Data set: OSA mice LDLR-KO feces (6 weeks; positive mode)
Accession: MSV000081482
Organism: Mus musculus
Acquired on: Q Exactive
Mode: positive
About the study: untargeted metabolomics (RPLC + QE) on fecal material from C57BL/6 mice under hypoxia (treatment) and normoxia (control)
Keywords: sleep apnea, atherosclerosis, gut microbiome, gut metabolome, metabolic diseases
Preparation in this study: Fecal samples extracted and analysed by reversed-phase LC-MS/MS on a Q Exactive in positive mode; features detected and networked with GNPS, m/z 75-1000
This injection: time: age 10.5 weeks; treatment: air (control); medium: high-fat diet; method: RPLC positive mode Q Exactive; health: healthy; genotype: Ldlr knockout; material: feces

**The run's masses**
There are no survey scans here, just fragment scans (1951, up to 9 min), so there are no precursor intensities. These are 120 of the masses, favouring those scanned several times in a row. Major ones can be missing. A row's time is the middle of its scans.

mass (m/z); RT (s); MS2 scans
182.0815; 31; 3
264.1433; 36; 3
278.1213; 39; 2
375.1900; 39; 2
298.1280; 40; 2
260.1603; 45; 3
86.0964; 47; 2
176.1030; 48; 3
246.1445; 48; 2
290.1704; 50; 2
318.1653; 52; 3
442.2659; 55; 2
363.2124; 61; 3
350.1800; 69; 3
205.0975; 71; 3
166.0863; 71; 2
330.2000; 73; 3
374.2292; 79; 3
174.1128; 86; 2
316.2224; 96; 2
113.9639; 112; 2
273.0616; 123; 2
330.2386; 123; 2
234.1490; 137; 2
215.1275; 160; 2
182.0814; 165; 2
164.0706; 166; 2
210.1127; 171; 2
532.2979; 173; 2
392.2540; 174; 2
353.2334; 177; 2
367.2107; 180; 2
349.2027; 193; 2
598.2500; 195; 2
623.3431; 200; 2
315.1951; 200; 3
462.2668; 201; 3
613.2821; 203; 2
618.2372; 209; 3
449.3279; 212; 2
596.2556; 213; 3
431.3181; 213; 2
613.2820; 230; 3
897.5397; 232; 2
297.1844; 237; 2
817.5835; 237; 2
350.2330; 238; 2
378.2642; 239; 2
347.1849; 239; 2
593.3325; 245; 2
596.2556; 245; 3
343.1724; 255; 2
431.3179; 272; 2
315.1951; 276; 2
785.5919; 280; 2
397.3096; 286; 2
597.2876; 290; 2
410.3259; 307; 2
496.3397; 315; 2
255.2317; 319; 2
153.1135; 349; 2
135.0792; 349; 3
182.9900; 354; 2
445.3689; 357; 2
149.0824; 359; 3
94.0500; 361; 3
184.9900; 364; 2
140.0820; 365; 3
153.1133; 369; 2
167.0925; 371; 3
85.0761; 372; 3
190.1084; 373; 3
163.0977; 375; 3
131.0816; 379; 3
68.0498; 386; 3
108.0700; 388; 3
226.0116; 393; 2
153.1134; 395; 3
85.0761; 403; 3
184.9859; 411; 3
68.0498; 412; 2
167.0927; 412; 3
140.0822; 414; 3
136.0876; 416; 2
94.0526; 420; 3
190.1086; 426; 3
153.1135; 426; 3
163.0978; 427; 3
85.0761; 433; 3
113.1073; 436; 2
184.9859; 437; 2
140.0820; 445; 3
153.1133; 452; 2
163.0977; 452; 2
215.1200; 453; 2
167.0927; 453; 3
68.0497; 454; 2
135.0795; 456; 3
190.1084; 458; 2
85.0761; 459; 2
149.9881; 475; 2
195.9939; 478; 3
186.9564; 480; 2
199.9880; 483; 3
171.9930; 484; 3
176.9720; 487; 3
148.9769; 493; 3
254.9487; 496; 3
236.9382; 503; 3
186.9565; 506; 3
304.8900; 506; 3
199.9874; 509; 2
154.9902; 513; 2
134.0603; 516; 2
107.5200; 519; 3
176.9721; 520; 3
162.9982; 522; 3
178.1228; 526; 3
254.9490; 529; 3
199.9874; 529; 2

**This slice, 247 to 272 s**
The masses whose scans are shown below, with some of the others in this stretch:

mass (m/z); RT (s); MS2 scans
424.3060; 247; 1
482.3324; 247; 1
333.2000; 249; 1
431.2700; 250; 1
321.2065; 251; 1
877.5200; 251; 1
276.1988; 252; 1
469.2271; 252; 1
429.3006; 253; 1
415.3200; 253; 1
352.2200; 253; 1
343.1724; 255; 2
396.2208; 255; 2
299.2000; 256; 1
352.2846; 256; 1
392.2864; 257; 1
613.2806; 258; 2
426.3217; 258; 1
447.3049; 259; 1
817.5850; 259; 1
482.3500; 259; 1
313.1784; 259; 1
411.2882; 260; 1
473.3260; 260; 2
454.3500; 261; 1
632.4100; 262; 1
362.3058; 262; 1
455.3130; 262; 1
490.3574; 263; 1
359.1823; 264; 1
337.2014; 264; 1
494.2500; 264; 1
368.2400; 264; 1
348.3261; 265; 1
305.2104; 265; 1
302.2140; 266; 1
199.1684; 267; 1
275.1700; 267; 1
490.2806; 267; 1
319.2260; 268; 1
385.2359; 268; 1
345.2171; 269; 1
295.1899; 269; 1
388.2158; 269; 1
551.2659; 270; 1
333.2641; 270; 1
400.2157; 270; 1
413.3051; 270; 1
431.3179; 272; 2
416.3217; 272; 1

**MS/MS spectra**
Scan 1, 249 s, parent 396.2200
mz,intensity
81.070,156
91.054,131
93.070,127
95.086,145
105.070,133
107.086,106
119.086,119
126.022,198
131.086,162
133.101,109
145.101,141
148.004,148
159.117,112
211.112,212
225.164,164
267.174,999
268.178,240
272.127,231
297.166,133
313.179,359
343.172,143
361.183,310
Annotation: Best ion formula, uncertain: C21H34NO4S+.
Fragment ions: 81.070: C6H9+; 91.054: C7H7+; 93.070: C7H9+; 95.086: C7H11+; 105.070: C8H9+; 107.086: C8H11+; 119.086: C9H11+; 131.086: C10H11+; 133.101: C10H13+; 145.101: C11H13+; 159.117: C12H15+; 211.112: C15H15O+; 225.164: C17H21+; 267.174: C19H23O+; 297.166: C20H25S+; 313.179: C20H25O3+; 343.172: C21H27O2S+; 361.183: C21H29O3S+

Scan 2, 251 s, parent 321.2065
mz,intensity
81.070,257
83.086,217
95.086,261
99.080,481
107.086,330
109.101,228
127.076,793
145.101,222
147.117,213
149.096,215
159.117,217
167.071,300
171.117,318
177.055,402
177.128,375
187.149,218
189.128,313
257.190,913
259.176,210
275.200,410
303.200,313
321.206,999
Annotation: Ion C19H29O4+, likely [M+H]+ of C19H28O4; structure open.
Fragment ions: 81.070: C6H9+; 83.086: C6H11+; 95.086: C7H11+; 99.080: C6H11O+; 107.086: C8H11+; 109.101: C8H13+; 127.076: C7H11O2+; 145.101: C11H13+; 147.117: C11H15+; 149.096: C10H13O+; 159.117: C12H15+; 167.071: C9H11O3+; 171.117: C13H15+; 177.055: C10H9O3+; 177.128: C12H17O+; 187.149: C14H19+; 189.128: C13H17O+; 257.190: C18H25O+; 275.200: C18H27O2+; 321.206: precursor

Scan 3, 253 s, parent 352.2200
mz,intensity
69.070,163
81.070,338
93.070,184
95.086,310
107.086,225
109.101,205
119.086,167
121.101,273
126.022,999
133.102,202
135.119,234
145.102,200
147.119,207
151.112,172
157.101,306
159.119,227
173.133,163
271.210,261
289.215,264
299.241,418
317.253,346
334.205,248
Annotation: Best ion formula, uncertain: C20H31O5+. The selected precursor is its M+1 isotope peak.

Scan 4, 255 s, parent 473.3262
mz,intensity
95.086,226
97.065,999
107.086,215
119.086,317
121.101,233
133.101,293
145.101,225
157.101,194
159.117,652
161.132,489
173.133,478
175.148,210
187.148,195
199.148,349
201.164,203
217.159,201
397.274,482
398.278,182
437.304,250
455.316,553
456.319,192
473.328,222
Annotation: The ion is C29H45O5+.
Fragment ions: 95.086: C7H11+; 97.065: C6H9O+; 107.086: C8H11+; 119.086: C9H11+; 121.101: C9H13+; 133.101: C10H13+; 145.101: C11H13+; 157.101: C12H13+; 159.117: C12H15+; 161.132: C12H17+; 173.133: C13H17+; 175.148: C13H19+; 187.148: C14H19+; 199.148: C15H19+; 201.164: C15H21+; 217.159: C15H21O+; 397.274: C26H37O3+; 437.304: C29H41O3+; 455.316: C29H43O4+; 473.328: precursor

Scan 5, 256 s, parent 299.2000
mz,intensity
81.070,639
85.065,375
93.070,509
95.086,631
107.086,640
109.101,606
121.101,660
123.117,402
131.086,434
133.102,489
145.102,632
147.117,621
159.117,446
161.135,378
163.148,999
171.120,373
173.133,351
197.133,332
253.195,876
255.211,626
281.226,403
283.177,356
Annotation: Neutral losses: CO2 to 255.211, CH2O2 to 253.195. Candidate ion formulas, none certain: C20H27O2+ 0.79. If C20H27O2+: fragment formulas: 255.211 C19H27+, 253.195 C19H25+, 197.133 C15H17+, 173.133 C13H17+, 163.148 C12H19+, 159.117 C12H15+, 147.117 C11H15+, 145.102 C11H13+, 133.102 C10H13+, 131.086 C10H11+, 123.117 C9H15+, 121.101 C9H13+, 109.101 C8H13+, 107.086 C8H11+, 95.086 C7H11+, 93.070 C7H9+, 85.065 C5H9O+, 81.070 C6H9+. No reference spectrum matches.

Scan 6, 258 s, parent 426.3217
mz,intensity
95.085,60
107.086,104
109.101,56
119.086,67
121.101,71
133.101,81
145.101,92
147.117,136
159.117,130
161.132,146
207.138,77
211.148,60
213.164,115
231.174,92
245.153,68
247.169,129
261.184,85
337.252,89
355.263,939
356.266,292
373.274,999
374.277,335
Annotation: C24H40O5, seen as [M+NH4]+. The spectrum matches cholic acid, CC(CCC(=O)O)C1CCC2C3C(O)CC4CC(O)CCC4(C)C3CC(O)C12C (MSI level 2). (Lipids and lipid-like molecules / Steroids and steroid derivatives).
Fragment ions: 95.085: C7H11+; 107.086: C8H11+; 119.086: C9H11+; 121.101: C9H13+; 133.101: C10H13+; 145.101: C11H13+; 147.117: C11H15+; 159.117: C12H15+; 161.132: C12H17+; 213.164: C16H21+; 337.252: C24H33O+; 355.263: C24H35O2+; 373.274: C24H37O3+

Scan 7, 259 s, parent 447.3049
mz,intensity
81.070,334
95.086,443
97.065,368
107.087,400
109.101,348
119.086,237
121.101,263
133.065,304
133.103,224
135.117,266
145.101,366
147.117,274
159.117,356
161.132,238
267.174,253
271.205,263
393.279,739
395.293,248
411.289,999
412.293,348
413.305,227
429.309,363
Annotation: Small ions: 161.132 C12H17+, 159.117 C12H15+, 147.117 C11H15+, 145.101 C11H13+, 135.117 C10H15+, 121.101 C9H13+, 119.086 C9H11+, 109.101 C8H13+, 107.087 C8H11+, 95.086 C7H11+, 81.070 C6H9+. Formula: undetermined. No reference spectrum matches.

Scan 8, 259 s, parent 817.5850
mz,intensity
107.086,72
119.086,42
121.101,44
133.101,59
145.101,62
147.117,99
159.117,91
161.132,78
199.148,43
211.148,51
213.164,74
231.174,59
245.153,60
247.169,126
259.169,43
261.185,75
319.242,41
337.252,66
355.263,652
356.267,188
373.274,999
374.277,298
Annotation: Comes out with scan 6, and together they fit one molecule, C24H40O5, as [M+NH4]+ there and [2M+H]+ here. So this ion is probably C48H81O10+.
Fragment ions: 107.086: C8H11+; 119.086: C9H11+; 121.101: C9H13+; 133.101: C10H13+; 145.101: C11H13+; 147.117: C11H15+; 159.117: C12H15+; 161.132: C12H17+; 199.148: C15H19+; 211.148: C16H19+; 213.164: C16H21+; 231.174: C16H23O+; 245.153: C16H21O2+; 247.169: C16H23O2+; 259.169: C17H23O2+; 261.185: C17H25O2+; 319.242: C24H31+; 337.252: C24H33O+; 355.263: C24H35O2+; 373.274: C24H37O3+

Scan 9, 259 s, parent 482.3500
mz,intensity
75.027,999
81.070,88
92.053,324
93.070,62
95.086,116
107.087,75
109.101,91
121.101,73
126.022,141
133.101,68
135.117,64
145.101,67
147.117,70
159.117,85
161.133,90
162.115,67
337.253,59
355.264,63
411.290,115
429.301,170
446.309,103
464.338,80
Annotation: Small ions: 161.133 C12H17+, 159.117 C12H15+, 147.117 C11H15+, 145.101 C11H13+, 135.117 C10H15+, 133.101 C10H13+, 121.101 C9H13+, 109.101 C8H13+, 95.086 C7H11+, 93.070 C7H9+, 81.070 C6H9+. Candidate ion formulas, none certain: C24H52NO6S+ 0.22. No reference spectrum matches.

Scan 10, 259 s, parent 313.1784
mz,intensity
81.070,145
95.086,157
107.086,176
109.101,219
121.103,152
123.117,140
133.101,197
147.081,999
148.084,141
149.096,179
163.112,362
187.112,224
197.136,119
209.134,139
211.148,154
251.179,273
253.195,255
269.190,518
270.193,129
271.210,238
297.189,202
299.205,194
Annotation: Best ion formula, uncertain: C20H25O3+. Another ion of the same compound would help confirm this.
Fragment ions: 81.070: C6H9+; 95.086: C7H11+; 107.086: C8H11+; 109.101: C8H13+; 123.117: C9H15+; 133.101: C10H13+; 147.081: C10H11O+; 149.096: C10H13O+; 163.112: C11H15O+; 187.112: C13H15O+; 209.134: C16H17+; 211.148: C16H19+; 251.179: C19H23+; 269.190: C19H25O+

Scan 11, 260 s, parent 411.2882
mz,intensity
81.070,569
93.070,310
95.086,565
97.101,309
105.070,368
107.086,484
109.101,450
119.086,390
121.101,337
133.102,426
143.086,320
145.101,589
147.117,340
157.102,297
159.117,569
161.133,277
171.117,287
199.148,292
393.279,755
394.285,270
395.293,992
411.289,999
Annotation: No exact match. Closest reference: 9-acetyl-17-hydroxy-10,14-dimethyl-20-oxahexacyclo[11.9.0.0<2,10>.0<4,9>.0<14, 19>.0<19,21>]docosane, CC(=O)C12CCCCC1CC1C3CC4OC45CC(O)CCC5(C)C3CCC12C ([M+H-H2O]+ 369.2788), shifted by +42.0106 (+C2H2O). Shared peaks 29, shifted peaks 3. That gives C27H39O3+. The formula is firmer than the structure.
Fragment ions: 81.070: C6H9+; 93.070: C7H9+; 95.086: C7H11+; 105.070: C8H9+; 107.086: C8H11+; 109.101: C8H13+; 119.086: C9H11+; 121.101: C9H13+; 133.102: C10H13+; 143.086: C11H11+; 145.101: C11H13+; 147.117: C11H15+; 157.102: C12H13+; 159.117: C12H15+; 161.133: C12H17+; 171.117: C13H15+; 199.148: C15H19+; 393.279: C27H37O2+; 411.289: precursor

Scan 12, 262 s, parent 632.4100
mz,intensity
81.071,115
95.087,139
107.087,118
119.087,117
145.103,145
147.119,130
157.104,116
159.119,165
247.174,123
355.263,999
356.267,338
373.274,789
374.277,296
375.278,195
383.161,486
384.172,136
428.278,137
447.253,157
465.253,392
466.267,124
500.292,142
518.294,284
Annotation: Small ions: 81.071 C6H9+. Formula: undetermined. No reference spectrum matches.

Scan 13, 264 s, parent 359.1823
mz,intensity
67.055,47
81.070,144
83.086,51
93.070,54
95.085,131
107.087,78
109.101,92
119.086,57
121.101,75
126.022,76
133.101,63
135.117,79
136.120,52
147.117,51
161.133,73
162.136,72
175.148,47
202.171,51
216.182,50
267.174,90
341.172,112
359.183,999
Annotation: Ion C19H28NaO5+, likely [M+Na]+ of C19H28O5; structure open.
Fragment ions: 67.055: C5H7+; 81.070: C6H9+; 83.086: C6H11+; 93.070: C7H9+; 95.085: C7H11+; 107.087: C8H11+; 109.101: C8H13+; 119.086: C9H11+; 121.101: C9H13+; 133.101: C10H13+; 135.117: C10H15+; 147.117: C11H15+; 161.133: C12H17+; 175.148: C13H19+; 341.172: C19H26NaO4+; 359.183: precursor

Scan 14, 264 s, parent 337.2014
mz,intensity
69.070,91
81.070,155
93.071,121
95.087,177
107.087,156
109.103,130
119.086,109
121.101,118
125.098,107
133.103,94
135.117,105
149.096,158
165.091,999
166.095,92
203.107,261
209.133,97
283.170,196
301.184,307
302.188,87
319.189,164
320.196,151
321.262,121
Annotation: Appears at about the same time as scan 13, and the two masses fit one molecule, C19H28O5, as [M+Na]+ there and [M+H]+ here. The ion is then C19H29O5+.
Fragment ions: 69.070: C5H9+; 81.070: C6H9+; 93.071: C7H9+; 95.087: C7H11+; 119.086: C9H11+; 121.101: C9H13+; 135.117: C10H15+; 149.096: C10H13O+; 165.091: C10H13O2+; 203.107: C13H15O2+; 209.133: C16H17+; 283.170: C19H23O2+; 319.189: C19H27O4+

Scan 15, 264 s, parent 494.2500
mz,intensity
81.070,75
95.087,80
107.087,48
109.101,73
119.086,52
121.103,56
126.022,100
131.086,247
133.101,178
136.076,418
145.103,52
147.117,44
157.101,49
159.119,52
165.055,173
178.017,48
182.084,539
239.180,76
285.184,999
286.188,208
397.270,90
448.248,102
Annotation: Ion C29H36NO6+, likely [M+H]+ of C29H35NO6; structure open.
Fragment ions: 81.070: C6H9+; 95.087: C7H11+; 109.101: C8H13+; 119.086: C9H11+; 131.086: C10H11+; 133.101: C10H13+; 136.076: C8H10NO+; 147.117: C11H15+; 157.101: C12H13+; 165.055: C9H9O3+; 239.180: C18H23+; 285.184: C19H25O2+; 448.248: C28H34NO4+

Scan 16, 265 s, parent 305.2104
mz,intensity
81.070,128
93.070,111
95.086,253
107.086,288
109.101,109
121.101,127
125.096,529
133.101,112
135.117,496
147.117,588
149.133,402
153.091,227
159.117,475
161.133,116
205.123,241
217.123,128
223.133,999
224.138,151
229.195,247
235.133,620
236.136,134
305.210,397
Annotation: The ion is C19H29O3+.
Fragment ions: 81.070: C6H9+; 93.070: C7H9+; 95.086: C7H11+; 107.086: C8H11+; 109.101: C8H13+; 121.101: C9H13+; 125.096: C8H13O+; 133.101: C10H13+; 135.117: C10H15+; 147.117: C11H15+; 149.133: C11H17+; 153.091: C9H13O2+; 159.117: C12H15+; 161.133: C12H17+; 205.123: C13H17O2+; 217.123: C14H17O2+; 223.133: C13H19O3+; 229.195: C17H25+; 235.133: C14H19O3+; 305.210: precursor

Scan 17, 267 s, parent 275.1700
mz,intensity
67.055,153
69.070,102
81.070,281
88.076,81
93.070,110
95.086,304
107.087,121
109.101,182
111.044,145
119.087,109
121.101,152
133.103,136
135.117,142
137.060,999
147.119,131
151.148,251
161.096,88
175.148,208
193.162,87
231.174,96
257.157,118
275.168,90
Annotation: Small ions: 88.076 C4H10NO+, 69.070 C5H9+, 67.055 C5H7+. Formula: undetermined. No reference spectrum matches.

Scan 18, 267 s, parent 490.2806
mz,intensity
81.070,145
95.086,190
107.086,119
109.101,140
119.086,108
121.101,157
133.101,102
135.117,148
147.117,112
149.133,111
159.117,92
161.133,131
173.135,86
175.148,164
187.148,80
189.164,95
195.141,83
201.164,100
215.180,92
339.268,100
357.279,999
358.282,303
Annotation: Ion C24H44NO7S+, likely [M+NH4]+ of C24H40O7S; structure open.
Ranked candidates for C24H40O7S [M+NH4]+: 3-Ketopetromyzonol sulfate, CC(CCCOS(=O)(=O)O)C1CCC2C3C(O)CC4CC(=O)CCC4(C)C3CC(O)C12C: 7%; CC(CCCO)C1CCC2C3C(O)CC4CC(=O)CCC4(C)C3CC(OS(=O)(=O)O)C12C (in silico): 3%; something else: 90%
Fragment ions: 81.070: C6H9+; 95.086: C7H11+; 107.086: C8H11+; 109.101: C8H13+; 119.086: C9H11+; 121.101: C9H13+; 133.101: C10H13+; 135.117: C10H15+; 147.117: C11H15+; 149.133: C11H17+; 159.117: C12H15+; 161.133: C12H17+; 173.135: C10H21S+; 175.148: C13H19+; 187.148: C14H19+; 189.164: C14H21+; 201.164: C15H21+; 215.180: C16H23+

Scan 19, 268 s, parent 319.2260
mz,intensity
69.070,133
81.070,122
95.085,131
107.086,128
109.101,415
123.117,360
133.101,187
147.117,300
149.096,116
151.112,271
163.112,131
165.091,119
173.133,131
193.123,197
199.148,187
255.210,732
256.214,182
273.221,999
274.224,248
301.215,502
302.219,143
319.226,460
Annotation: The ion is C20H31O3+. Likely class: Prenol lipids.
Fragment ions: 69.070: C5H9+; 81.070: C6H9+; 95.085: C7H11+; 107.086: C8H11+; 109.101: C8H13+; 123.117: C9H15+; 133.101: C10H13+; 147.117: C11H15+; 149.096: C10H13O+; 151.112: C10H15O+; 163.112: C11H15O+; 165.091: C10H13O2+; 173.133: C13H17+; 193.123: C12H17O2+; 199.148: C15H19+; 255.210: C19H27+; 273.221: C19H29O+; 301.215: C20H29O2+; 319.226: precursor

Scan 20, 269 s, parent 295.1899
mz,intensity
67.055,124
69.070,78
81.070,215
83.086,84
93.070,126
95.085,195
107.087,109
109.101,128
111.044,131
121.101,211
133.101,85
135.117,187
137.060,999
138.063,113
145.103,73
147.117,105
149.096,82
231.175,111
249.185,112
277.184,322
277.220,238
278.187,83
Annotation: The ion is C17H27O4+.
Fragment ions: 67.055: C5H7+; 69.070: C5H9+; 81.070: C6H9+; 83.086: C6H11+; 93.070: C7H9+; 95.085: C7H11+; 109.101: C8H13+; 111.044: C6H7O2+; 121.101: C9H13+; 133.101: C10H13+; 135.117: C10H15+; 137.060: C8H9O2+; 147.117: C11H15+; 149.096: C10H13O+; 231.175: C16H23O+; 249.185: C16H25O2+

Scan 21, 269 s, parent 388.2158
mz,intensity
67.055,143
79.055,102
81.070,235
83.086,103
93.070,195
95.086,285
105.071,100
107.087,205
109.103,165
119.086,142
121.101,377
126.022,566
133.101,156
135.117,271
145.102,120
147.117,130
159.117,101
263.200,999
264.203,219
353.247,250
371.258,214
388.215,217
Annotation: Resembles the [M+H]+ spectrum of FA 18:3 amide of taurine (m/z 386.2360); the precursor differs by +O -CH2. 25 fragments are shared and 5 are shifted. So [M+H]+ of C19H33NO5S. The scaffold is a hypothesis.
Fragment ions: 79.055: C6H7+; 81.070: C6H9+; 83.086: C6H11+; 93.070: C7H9+; 95.086: C7H11+; 119.086: C9H11+; 121.101: C9H13+; 126.022: C2H8NO3S+; 133.101: C10H13+; 135.117: C10H15+; 145.102: C11H13+; 147.117: C11H15+; 159.117: C12H15+; 263.200: C17H27O2+; 388.215: precursor

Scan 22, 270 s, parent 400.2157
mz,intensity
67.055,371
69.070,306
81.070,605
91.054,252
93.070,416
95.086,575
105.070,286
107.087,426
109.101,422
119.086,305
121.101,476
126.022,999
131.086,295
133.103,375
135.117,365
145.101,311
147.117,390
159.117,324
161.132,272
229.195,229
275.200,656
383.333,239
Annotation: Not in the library, but it fragments like FA 18:3 amide of taurine offset by +13.9793 = +O -H2. 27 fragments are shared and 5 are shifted. Likely C20H33NO5S, observed as [M+H]+. The scaffold is a hypothesis.
Fragment ions: 81.070: C6H9+; 91.054: C7H7+; 93.070: C7H9+; 95.086: C7H11+; 105.070: C8H9+; 109.101: C8H13+; 119.086: C9H11+; 121.101: C9H13+; 126.022: C2H8NO3S+; 131.086: C10H11+; 135.117: C10H15+; 145.101: C11H13+; 147.117: C11H15+; 159.117: C12H15+; 161.132: C12H17+; 275.200: C18H27O2+

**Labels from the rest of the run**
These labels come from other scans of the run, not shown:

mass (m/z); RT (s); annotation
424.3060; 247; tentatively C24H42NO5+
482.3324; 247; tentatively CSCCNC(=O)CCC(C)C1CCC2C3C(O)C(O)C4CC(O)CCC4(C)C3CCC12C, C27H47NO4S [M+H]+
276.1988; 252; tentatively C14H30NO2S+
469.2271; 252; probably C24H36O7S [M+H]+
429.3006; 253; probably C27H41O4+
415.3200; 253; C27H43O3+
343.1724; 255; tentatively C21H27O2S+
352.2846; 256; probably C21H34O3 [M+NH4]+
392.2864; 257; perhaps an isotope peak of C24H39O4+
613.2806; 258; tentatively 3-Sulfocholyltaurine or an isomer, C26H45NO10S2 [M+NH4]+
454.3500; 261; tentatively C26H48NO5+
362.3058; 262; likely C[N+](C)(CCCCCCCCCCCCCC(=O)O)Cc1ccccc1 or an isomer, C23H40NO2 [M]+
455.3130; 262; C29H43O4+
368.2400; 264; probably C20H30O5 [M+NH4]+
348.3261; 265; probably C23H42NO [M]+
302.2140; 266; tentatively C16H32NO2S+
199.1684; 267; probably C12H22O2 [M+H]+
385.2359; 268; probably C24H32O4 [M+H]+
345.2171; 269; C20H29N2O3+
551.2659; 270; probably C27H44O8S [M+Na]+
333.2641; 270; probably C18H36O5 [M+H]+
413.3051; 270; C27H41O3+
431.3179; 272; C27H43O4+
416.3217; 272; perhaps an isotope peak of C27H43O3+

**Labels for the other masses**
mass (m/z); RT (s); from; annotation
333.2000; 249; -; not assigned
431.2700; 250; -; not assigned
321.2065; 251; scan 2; probably C19H28O4 [M+H]+
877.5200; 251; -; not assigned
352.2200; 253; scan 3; perhaps an isotope peak of C20H31O5+
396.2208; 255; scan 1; tentatively C21H34NO4S+
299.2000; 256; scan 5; not assigned
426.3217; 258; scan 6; putatively cholic acid, C24H40O5 [M+NH4]+
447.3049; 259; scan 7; not assigned
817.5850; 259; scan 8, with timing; probably [2M+H]+ of the molecule that gives 426.3217 (putatively cholic acid)
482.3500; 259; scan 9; not assigned
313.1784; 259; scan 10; tentatively C20H25O3+
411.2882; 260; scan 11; C27H39O3+
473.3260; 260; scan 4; C29H45O5+
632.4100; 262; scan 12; not assigned
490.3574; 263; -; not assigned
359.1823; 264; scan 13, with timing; probably [M+Na]+ of the molecule that gives 337.2014 (C19H28O5)
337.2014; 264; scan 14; probably C19H28O5 [M+H]+
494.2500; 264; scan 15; probably C29H35NO6 [M+H]+
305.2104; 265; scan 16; C19H29O3+
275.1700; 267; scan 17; not assigned
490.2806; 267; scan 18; probably C24H40O7S [M+NH4]+
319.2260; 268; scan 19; C20H31O3+
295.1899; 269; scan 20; C17H27O4+
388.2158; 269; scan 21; probably C19H33NO5S [M+H]+
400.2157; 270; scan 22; probably C20H33NO5S [M+H]+

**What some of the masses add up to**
- At 258 s, 2 masses probably come from one molecule, putatively cholic acid (C24H40O5): 426.3217 [M+NH4]+ and 817.5850 [2M+H]+.
- At 264 s, 2 masses probably come from one molecule, C19H28O5: 337.2014 [M+H]+ and 359.1823 [M+Na]+.